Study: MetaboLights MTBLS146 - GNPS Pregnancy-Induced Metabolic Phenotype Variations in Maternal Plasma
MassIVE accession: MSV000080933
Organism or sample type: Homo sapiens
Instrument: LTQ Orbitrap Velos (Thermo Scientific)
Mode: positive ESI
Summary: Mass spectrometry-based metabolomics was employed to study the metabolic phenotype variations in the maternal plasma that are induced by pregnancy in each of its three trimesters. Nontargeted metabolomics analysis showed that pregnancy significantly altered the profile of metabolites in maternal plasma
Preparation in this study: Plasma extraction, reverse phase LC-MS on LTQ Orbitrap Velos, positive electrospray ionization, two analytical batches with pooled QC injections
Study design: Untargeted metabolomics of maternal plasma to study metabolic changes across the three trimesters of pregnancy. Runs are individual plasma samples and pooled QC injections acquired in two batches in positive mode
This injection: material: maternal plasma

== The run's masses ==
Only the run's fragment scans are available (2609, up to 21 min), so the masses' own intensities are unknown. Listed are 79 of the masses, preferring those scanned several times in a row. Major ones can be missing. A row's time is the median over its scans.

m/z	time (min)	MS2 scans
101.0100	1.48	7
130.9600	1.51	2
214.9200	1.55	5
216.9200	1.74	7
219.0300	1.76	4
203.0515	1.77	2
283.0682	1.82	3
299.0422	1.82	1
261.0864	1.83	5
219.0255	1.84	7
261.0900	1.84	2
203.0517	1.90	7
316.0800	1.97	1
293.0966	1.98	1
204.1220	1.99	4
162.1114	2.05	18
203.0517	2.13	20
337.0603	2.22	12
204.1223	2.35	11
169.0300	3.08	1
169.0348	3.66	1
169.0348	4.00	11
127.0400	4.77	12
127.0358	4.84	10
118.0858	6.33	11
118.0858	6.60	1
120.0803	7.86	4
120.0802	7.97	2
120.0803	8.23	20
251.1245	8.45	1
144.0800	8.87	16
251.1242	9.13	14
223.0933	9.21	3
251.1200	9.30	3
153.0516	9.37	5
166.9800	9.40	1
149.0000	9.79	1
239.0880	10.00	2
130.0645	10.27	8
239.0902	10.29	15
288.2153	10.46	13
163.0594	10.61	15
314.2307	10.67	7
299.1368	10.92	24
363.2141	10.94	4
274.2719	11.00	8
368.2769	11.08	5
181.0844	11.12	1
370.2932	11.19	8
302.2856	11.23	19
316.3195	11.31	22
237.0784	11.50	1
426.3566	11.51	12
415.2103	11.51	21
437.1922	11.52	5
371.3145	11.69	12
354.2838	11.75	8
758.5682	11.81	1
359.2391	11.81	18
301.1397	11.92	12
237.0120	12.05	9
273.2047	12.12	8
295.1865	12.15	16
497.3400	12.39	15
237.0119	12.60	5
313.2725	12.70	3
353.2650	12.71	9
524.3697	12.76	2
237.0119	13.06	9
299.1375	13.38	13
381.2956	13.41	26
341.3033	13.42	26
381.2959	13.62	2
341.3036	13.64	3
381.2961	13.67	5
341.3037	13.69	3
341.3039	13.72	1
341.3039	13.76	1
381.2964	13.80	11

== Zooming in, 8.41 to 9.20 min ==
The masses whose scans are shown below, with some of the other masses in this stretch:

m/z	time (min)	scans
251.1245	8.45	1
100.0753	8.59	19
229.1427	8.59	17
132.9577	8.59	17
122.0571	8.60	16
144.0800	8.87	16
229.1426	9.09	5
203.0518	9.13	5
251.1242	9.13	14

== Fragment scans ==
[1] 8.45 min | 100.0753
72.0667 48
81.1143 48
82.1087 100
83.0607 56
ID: Tentative composition C5H10NO+. Much of the strong signal is not assigned to this ion.

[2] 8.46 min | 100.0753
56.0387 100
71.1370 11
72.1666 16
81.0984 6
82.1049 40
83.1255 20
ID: Tentative composition C5H10NO+. A better scan would help confirm this. Much of the strong signal is not assigned to this ion.

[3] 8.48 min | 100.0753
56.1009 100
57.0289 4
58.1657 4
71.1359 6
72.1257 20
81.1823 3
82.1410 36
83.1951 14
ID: Tentative composition C5H10NO+. A better scan would help confirm this. Much of the strong signal is not assigned to this ion.

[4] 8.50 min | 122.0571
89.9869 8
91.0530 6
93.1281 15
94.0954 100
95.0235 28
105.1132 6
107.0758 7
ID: Tentative composition C5H9NNaO+. Another ion of the same compound would help confirm this. Much of the strong signal is not assigned to this ion.

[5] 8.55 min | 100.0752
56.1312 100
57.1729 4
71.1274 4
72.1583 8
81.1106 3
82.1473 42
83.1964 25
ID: The ion is C5H10NO+. A better scan would help confirm this. Much of the strong signal is not assigned to this ion.

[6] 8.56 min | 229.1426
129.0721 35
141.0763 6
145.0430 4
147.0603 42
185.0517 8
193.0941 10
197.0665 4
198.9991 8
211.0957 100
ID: Tentative composition C12H21O4+. A better scan would help confirm this. Much of the strong signal is not assigned to this ion.

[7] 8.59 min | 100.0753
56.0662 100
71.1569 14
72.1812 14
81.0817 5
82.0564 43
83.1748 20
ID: Tentative composition C5H10NO+. A better scan would help confirm this. Much of the strong signal is not assigned to this ion.

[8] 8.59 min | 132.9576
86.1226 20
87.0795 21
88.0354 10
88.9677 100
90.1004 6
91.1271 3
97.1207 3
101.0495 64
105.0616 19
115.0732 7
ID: Reads as inorganic or metal-containing ion. A better scan would help confirm this. (p = 0.73)

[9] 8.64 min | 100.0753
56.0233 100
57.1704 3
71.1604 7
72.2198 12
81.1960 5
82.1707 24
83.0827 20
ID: Tentative composition C5H10NO+. Much of the strong signal is not assigned to this ion.

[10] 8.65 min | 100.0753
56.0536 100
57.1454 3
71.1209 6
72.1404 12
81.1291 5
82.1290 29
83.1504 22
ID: The ion is C5H10NO+. A better scan would help confirm this. Much of the strong signal is not assigned to this ion.

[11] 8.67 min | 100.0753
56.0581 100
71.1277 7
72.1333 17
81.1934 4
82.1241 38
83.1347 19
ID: Tentative composition C5H10NO+. A better scan would help confirm this. Much of the strong signal is not assigned to this ion.

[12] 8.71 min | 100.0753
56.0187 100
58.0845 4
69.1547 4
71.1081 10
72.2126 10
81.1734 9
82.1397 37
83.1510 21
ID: Tentative composition C5H10NO+. A better scan would help confirm this. Much of the strong signal is not assigned to this ion.

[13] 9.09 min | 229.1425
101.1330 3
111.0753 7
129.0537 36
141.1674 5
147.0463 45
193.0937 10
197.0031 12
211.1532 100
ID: Tentative composition C12H21O4+. A better scan would help confirm this. Much of the strong signal is not assigned to this ion.

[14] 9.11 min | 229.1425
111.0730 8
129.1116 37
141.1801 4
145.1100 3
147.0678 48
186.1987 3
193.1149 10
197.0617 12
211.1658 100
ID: Tentative composition C12H21O4+. A better scan would help confirm this. Much of the strong signal is not assigned to this ion.

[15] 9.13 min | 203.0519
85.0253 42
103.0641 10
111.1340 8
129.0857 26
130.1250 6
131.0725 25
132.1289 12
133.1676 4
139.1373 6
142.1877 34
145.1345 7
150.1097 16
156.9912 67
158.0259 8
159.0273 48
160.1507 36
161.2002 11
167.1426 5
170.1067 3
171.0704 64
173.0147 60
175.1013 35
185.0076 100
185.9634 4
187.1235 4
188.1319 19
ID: Tentative composition C7H8N4NaO2+. Another ion of the same compound would help confirm this. Much of the strong signal is not assigned to this ion.

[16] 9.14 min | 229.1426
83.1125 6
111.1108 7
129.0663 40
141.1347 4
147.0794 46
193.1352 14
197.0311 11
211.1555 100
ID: Tentative composition C12H21O4+. A better scan would help confirm this. Much of the strong signal is not assigned to this ion.

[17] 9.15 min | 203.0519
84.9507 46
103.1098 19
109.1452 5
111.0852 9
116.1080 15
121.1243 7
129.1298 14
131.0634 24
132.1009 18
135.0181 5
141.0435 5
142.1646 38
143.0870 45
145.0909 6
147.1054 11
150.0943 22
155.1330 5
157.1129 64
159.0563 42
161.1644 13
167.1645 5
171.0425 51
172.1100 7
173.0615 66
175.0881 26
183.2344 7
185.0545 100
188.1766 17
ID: Tentative composition C7H8N4NaO2+. Another ion of the same compound would help confirm this. Much of the strong signal is not assigned to this ion.

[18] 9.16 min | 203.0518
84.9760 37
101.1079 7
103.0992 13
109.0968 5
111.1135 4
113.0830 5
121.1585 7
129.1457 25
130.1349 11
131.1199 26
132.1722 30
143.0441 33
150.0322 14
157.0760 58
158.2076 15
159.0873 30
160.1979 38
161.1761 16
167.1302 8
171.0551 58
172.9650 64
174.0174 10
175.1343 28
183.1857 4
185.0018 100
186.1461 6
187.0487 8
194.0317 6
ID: Tentative composition C7H8N4NaO2+. Another ion of the same compound would help confirm this. Much of the strong signal is not assigned to this ion.

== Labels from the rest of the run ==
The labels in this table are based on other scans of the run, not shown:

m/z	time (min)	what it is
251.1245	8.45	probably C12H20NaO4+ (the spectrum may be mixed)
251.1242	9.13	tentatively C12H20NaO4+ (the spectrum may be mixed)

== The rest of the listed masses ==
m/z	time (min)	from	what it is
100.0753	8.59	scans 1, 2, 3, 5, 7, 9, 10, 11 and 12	tentatively C5H10NO+ (the spectrum may be mixed)
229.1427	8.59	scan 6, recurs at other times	tentatively C12H21O4+ (the spectrum may be mixed) (perhaps background, or a peak's tail)
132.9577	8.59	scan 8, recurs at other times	probably an inorganic or metal-containing ion (perhaps background, or a peak's tail)
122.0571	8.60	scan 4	tentatively C5H9NNaO+ (the spectrum may be mixed)
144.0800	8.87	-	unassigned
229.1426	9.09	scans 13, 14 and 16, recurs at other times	tentatively C12H21O4+ (the spectrum may be mixed) (perhaps background, or a peak's tail)
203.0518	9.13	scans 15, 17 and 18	tentatively C7H8N4NaO2+ (the spectrum may be mixed)